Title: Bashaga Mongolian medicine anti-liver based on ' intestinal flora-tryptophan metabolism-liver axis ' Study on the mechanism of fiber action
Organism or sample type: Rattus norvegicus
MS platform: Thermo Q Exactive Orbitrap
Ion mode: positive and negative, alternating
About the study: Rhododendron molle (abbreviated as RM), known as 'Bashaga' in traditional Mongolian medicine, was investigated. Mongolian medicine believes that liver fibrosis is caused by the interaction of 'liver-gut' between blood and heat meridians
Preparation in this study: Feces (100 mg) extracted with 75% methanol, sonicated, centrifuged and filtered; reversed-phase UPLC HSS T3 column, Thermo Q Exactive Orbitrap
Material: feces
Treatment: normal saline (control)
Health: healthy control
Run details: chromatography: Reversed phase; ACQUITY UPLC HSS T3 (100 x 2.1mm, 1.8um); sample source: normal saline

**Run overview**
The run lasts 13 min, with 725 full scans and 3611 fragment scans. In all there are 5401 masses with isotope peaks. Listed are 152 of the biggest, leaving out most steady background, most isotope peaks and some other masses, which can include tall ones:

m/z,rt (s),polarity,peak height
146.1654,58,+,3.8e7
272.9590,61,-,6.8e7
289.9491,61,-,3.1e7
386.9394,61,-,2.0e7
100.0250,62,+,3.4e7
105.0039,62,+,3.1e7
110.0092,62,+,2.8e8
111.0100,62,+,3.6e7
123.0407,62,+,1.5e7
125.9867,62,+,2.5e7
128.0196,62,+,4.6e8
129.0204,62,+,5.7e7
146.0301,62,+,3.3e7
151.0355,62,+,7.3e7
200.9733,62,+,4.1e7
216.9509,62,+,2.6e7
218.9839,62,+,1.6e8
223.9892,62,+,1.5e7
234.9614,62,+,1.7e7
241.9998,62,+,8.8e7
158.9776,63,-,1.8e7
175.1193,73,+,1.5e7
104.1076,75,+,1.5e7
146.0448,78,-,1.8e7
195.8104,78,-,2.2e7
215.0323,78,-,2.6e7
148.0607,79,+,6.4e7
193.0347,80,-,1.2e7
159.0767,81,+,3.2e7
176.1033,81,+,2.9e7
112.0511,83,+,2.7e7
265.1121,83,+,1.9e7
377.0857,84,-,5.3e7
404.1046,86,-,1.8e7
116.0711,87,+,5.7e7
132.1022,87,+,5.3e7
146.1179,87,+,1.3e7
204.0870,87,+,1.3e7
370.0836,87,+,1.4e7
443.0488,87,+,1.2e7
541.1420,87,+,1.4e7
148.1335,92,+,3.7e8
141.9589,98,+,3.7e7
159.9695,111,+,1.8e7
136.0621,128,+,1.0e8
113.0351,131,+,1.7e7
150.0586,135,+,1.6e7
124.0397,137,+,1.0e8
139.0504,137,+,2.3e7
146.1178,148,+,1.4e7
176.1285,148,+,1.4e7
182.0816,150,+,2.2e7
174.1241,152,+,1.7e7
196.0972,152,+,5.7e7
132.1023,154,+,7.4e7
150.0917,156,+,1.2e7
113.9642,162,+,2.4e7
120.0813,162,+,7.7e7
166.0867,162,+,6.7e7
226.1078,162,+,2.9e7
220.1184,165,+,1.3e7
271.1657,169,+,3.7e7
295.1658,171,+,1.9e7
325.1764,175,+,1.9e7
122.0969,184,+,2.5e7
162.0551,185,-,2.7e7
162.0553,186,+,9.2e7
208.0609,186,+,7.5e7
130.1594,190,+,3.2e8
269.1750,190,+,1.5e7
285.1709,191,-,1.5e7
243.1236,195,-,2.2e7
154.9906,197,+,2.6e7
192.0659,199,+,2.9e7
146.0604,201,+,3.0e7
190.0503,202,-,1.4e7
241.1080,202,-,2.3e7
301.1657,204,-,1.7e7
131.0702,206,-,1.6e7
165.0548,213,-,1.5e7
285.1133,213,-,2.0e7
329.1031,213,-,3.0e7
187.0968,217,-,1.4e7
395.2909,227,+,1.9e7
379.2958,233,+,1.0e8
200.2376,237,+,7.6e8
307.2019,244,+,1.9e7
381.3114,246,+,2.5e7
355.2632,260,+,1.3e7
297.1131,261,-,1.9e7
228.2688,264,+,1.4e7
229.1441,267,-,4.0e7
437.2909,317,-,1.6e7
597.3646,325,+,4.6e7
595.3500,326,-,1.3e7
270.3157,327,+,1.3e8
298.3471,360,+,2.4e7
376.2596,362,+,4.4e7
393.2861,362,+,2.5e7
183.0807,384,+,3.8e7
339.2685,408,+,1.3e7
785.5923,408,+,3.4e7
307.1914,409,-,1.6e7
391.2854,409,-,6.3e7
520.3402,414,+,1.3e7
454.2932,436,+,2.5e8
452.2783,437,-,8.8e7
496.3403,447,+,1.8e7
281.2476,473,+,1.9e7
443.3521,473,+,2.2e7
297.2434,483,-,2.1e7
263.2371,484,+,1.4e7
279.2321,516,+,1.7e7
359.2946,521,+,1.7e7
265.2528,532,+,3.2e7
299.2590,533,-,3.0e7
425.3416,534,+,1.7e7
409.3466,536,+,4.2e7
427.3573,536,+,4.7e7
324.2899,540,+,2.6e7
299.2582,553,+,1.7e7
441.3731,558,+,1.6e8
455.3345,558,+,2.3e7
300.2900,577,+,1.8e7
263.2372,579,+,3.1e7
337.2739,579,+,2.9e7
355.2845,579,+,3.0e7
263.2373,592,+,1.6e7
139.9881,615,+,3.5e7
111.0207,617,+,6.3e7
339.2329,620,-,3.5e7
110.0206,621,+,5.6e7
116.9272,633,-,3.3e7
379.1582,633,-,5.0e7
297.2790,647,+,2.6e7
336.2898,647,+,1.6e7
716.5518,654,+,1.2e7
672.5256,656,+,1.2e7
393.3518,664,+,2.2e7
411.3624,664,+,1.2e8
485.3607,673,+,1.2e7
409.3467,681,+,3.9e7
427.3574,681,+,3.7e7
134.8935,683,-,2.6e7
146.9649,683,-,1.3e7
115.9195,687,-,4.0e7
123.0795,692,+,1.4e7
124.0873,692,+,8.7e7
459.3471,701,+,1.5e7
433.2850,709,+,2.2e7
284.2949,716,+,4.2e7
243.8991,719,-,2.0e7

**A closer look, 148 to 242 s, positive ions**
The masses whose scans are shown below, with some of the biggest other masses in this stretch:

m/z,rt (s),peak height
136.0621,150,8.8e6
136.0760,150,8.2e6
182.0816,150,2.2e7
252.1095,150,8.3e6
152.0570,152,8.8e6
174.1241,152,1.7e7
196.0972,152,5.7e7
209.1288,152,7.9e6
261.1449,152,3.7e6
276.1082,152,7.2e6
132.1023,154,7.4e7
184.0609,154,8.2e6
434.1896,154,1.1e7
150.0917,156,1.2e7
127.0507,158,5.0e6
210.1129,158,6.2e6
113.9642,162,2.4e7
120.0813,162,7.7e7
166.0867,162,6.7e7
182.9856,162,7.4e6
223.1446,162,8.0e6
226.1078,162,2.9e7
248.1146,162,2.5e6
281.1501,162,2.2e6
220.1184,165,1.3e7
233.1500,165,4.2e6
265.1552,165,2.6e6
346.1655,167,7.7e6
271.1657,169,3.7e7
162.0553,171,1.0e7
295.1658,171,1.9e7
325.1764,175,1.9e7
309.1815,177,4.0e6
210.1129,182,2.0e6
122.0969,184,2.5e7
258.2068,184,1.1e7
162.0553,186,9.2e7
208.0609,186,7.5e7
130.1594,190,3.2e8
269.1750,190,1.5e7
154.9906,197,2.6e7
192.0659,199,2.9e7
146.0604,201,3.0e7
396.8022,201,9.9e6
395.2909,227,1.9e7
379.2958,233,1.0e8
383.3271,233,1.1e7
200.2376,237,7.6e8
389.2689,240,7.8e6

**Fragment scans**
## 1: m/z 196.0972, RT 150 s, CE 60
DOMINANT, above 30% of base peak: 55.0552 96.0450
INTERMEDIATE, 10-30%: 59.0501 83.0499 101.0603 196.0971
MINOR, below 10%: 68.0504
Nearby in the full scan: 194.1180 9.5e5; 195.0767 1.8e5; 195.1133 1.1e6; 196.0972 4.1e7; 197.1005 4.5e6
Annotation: Fragment formulas: 101.0603 C5H9O2+, 96.0450 C5H6NO+, 83.0499 C5H7O+, 68.0504 C4H6N+, 59.0501 C3H7O+, 55.0552 C4H7+. The ion is C10H14NO3+. (p = 0.99).
Chance of each structure for C10H13NO3 [M+H]+:
5-(4-oxo-1-pyridinyl)pentanoic acid, O=C(O)CCCCn1ccc(=O)cc1: 14%
O=C([O-])CCCC[n+]1cccc(O)c1 (in silico): 3%
none of these: 83%

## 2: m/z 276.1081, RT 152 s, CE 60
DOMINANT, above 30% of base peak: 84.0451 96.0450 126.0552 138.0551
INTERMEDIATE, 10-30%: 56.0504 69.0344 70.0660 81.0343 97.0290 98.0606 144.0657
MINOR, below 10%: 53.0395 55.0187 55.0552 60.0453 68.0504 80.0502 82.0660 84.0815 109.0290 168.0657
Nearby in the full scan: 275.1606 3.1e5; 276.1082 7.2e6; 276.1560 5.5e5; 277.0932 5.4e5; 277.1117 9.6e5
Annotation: Fragment formulas: 138.0551 C7H8NO2+, 96.0450 C5H6NO+. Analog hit: N-Acetylmuramic Acid | CC(O)=NC1C(O)OC(CO)C(O)C1OC(C)C(=O)O | [M+H]+ | delta -18.0106 | -H2O. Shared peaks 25, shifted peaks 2. That gives C11H18NO7+. Most simply water lost: an anhydro form, or an in-source dehydration ion of the same compound, position undetermined. The scaffold is a hypothesis.

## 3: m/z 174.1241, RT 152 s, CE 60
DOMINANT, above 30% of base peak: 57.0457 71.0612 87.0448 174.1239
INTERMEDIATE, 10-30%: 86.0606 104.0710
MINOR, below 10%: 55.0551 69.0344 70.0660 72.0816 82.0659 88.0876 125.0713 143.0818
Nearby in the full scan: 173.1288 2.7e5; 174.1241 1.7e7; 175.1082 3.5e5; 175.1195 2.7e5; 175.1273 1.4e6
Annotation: Assigned ions: 104.0710 C4H10NO2+, 87.0448 C4H7O2+, 86.0606 C4H8NO+, 71.0612 C3H7N2+, 69.0344 C4H5O+, 57.0457 C2H5N2+. C7H16N3O2+; most likely C7H15N3O2 as [M+H]+. No structure assigned. (p = 0.97).
Chance of each structure for C7H15N3O2 [M+H]+:
CN=C(NC)NCCCC(=O)O (in silico): 21%
none of these: 79%

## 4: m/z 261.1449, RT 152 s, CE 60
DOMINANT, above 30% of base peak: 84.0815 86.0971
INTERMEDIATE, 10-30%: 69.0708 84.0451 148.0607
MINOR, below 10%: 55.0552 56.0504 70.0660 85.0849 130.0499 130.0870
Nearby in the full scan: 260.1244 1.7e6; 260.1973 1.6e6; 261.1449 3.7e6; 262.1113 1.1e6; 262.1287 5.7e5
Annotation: Diagnostic: 86.0971 leucine/isoleucine immonium. Tentative: Leu-Glu (C11H20N2O5, [M+H]+), CC(C)CC(N)C(=O)NC(CCC(=O)O)C(=O)O, or a close isomer.

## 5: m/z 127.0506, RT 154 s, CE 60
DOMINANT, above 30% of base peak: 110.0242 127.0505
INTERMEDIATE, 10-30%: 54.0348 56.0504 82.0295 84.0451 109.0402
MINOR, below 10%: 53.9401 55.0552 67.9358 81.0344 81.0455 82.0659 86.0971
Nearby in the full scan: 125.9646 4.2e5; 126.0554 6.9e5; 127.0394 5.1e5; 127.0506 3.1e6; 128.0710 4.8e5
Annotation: Fragments: 110.0242 C5H4NO2+, 84.0451 C4H6NO+, 56.0504 C3H6N+, 54.0348 C3H4N+. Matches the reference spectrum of Thymine. Formula C5H6N2O2, ion [M+H]+, structure Cc1c[nH]c(=O)[nH]c1=O.

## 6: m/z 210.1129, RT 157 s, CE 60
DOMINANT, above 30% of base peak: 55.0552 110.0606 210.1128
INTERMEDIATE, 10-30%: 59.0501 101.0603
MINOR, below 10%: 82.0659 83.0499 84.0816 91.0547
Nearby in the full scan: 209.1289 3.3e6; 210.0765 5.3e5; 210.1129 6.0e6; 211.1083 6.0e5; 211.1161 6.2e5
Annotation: Fragments: 110.0606 C6H8NO+, 101.0603 C5H9O2+, 83.0499 C5H7O+, 82.0659 C5H8N+, 59.0501 C3H7O+, 55.0552 C4H7+. The ion is C11H16NO3+. (p = 0.91)

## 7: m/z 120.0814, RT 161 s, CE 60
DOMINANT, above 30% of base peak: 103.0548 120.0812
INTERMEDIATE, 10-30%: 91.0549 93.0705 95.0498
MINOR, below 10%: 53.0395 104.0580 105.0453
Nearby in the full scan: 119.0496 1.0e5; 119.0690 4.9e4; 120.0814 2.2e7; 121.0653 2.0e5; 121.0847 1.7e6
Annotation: Assigned ions: 103.0548 C8H7+, 91.0549 C7H7+. The ion is C8H10N+. Possibly formed in the source. (p = 1.00)

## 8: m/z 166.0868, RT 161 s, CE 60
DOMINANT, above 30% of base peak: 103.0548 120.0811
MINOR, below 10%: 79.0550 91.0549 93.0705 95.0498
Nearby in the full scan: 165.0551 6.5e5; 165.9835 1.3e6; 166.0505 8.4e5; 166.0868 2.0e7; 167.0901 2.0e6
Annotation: Fragments: 120.0811 C8H10N+, 103.0548 C8H7+, 95.0498 C6H7O+, 93.0705 C7H9+. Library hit: Phenylalanine; C9H11NO2; [M+H]+; NC(Cc1ccccc1)C(=O)O. Regioisomers cannot be ruled out by MS2.

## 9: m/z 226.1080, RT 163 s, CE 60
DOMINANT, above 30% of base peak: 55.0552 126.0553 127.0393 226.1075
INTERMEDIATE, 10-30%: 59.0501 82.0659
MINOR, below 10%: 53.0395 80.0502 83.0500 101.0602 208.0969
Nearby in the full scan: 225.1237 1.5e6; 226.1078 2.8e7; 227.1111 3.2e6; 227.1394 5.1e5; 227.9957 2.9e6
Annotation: Fragment formulas: 126.0553 C6H8NO2+, 55.0552 C4H7+. The ion is C11H16NO4+. (p = 0.99)

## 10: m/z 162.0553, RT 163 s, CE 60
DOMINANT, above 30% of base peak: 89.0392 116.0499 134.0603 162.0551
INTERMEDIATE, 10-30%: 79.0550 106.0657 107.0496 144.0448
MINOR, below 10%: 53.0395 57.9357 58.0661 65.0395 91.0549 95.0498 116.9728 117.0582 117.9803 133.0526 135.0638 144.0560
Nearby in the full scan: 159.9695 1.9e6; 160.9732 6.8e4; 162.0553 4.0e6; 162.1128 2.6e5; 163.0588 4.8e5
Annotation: Assigned product ions: 144.0448 C9H6NO+, 134.0603 C8H8NO+, 116.0499 C8H6N+, 89.0392 C7H5+. C9H8NO2+; most likely C9H7NO2 as [M+H]+. No structure assigned. (p = 0.97)

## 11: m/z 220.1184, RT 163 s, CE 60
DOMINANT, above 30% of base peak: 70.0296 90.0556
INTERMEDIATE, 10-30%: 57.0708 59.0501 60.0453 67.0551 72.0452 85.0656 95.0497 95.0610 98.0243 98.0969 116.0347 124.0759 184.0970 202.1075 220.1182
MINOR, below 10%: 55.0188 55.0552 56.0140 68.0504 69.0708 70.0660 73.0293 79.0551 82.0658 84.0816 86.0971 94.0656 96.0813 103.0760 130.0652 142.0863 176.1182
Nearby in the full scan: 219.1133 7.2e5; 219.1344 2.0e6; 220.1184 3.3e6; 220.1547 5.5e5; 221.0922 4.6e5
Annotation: Assigned ions: 90.0556 C3H8NO2+, 70.0296 C3H4NO+. Formula C9H17NO5, ion [M+H]+. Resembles pantothenic acid (CC(C)(CO)C(O)C(=O)NCCC(=O)O) but not peak for peak; possibly an isomer.

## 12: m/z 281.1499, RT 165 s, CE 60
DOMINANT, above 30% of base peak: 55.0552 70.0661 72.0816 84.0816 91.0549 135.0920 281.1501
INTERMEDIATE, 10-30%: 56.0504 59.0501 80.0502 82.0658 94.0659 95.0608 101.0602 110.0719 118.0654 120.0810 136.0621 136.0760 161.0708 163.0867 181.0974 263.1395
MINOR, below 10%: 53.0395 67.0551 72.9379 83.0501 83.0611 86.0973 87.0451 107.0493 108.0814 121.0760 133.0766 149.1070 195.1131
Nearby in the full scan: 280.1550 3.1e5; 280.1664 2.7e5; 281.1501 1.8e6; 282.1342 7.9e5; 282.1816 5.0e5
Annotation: The ion is C14H21N2O4+. Another ion of the same compound would help confirm this. (p = 0.96)

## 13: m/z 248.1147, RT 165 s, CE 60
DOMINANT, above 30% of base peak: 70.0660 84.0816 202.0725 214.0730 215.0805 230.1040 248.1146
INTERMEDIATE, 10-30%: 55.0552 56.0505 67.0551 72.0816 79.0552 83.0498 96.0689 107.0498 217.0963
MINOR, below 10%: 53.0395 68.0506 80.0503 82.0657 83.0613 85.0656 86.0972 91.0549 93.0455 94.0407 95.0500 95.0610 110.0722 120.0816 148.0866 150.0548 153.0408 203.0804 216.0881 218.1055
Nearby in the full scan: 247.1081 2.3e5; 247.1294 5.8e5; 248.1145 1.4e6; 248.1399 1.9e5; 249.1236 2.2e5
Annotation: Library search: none. No formula scored well. Precursor loses H2O to 230.1040, C2H6O to 202.0725, C6H8O6 to 72.0816. By mass alone: 84.0816 C5H10N+, 83.0498 C5H7O+, 79.0552 C6H7+, 72.0816 C4H10N+, 70.0660 C4H8N+. Commonly read as 84.0816 (lysine or pipecolate immonium), 70.0660 (proline immonium), though other structures fit.

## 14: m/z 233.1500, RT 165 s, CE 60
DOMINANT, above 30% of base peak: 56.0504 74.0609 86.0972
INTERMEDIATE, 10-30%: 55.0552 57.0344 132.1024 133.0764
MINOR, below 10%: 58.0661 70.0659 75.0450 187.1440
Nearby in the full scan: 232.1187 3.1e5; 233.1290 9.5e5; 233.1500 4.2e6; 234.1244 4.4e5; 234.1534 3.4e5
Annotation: Assigned product ions: 74.0609 C3H8NO+, 56.0504 C3H6N+. C10H21N2O4+; most likely C10H20N2O4 as [M+H]+. No structure assigned. (p = 0.99).
Chance of each structure for C10H20N2O4 [M+H]+:
Threonylleucine, CC(C)CC(NC(=O)C(N)C(C)O)C(=O)O: 8%
Thr-Ile, CCC(C)C(NC(=O)C(N)C(C)O)C(=O)O: 4%
none of these: 88%

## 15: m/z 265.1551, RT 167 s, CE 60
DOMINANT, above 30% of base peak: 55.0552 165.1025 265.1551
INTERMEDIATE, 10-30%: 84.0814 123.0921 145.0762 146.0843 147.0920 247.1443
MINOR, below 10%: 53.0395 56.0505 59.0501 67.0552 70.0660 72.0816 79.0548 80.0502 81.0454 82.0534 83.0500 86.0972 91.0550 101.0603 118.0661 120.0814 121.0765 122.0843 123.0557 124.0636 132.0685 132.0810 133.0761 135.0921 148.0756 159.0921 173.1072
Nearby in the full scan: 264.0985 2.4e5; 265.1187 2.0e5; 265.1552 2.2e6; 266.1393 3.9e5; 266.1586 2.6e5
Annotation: Tentatively Valylphenylalanine, CC(C)C(N)C(=O)NC(Cc1ccccc1)C(=O)O or a related isomer (C14H20N2O3, [M+H]+). A better scan would help confirm this. (p = 0.68)

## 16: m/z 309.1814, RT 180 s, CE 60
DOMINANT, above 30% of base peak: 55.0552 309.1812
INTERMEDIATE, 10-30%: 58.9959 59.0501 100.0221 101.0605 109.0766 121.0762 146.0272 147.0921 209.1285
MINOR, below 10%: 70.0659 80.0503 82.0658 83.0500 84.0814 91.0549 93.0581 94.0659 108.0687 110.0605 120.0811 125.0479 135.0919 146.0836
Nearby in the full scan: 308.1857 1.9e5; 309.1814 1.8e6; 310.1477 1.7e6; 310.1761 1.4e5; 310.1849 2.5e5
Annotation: Tentative composition C16H25N2O4+. The call may need more than this one scan. (p = 0.67).
Chance of each structure for C16H24N2O4 [M+H]+:
CC(=O)NC(C(=O)NC(CO)Cc1ccc(O)cc1)C(C)C (in silico): 12%
none of these: 88%

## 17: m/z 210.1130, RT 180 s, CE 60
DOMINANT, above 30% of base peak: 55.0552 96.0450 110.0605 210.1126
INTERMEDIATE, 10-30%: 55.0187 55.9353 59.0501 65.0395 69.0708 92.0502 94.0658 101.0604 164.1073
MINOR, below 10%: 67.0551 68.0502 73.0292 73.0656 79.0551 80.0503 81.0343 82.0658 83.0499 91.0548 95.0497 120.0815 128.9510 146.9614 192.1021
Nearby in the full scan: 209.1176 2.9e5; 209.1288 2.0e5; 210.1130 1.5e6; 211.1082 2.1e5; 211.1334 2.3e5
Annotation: Fragment formulas: 110.0605 C6H8NO+, 96.0450 C5H6NO+, 55.0552 C4H7+. Tentative composition C11H16NO3+. (p = 0.54)

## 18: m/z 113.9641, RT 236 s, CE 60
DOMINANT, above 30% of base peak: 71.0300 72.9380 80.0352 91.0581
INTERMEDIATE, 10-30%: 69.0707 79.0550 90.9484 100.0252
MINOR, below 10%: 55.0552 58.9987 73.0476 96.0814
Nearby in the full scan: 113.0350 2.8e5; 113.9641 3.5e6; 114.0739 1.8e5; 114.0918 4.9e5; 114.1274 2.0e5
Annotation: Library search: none. No formula scored well.

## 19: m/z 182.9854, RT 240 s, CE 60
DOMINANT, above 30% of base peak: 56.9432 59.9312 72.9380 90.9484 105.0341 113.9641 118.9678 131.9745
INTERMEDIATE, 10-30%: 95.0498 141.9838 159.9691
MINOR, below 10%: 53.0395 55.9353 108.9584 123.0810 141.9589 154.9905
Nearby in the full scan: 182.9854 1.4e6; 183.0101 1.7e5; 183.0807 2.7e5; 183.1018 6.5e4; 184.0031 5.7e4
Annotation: Likely inorganic or metal-containing ion. (p = 0.80)

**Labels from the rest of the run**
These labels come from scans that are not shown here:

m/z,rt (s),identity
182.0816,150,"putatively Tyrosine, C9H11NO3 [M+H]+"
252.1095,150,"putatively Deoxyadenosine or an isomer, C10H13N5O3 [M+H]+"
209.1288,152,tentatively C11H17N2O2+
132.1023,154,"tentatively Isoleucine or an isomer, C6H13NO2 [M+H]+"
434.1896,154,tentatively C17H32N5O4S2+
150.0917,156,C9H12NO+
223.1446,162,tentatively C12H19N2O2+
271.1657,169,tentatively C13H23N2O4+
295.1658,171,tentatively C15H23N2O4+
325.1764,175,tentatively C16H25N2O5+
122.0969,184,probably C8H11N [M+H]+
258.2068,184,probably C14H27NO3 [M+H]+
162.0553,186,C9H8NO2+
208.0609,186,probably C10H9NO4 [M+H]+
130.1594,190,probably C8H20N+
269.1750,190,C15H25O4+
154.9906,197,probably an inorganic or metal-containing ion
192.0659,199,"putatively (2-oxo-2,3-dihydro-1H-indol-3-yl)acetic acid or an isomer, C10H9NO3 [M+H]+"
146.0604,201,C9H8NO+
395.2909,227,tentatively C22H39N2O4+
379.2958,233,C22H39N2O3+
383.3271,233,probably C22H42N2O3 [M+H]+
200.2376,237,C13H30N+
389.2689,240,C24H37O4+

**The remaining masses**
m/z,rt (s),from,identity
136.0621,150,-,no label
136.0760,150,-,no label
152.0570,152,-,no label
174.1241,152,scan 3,probably C7H15N3O2 [M+H]+
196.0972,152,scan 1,C10H14NO3+
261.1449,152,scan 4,"tentatively Leu-Glu or an isomer, C11H20N2O5 [M+H]+"
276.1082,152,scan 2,C11H18NO7+
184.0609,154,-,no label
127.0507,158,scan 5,"putatively Thymine, C5H6N2O2 [M+H]+"
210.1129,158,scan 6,C11H16NO3+
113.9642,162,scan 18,no label
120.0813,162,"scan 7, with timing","C8H10N+, probably an in-source fragment of the molecule that gives 166.0867 (putatively Phenylalanine)"
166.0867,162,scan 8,"putatively Phenylalanine, C9H11NO2 [M+H]+"
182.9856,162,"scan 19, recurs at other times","probably an inorganic or metal-containing ion (perhaps background, or a peak's tail)"
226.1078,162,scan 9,C11H16NO4+
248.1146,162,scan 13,no label
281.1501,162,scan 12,probably C14H21N2O4+
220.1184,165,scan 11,"tentatively pantothenic acid or an isomer, C9H17NO5 [M+H]+"
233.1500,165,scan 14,probably C10H20N2O4 [M+H]+
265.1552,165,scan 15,"tentatively Valylphenylalanine or an isomer, C14H20N2O3 [M+H]+"
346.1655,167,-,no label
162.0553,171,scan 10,probably C9H7NO2 [M+H]+
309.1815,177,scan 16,tentatively C16H25N2O4+
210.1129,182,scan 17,tentatively C11H16NO3+
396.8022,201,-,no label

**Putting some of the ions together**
- At 162 s, 2 masses probably come from one molecule, putatively Phenylalanine (C9H11NO2): 166.0867 [M+H]+ and 120.0813 fragment.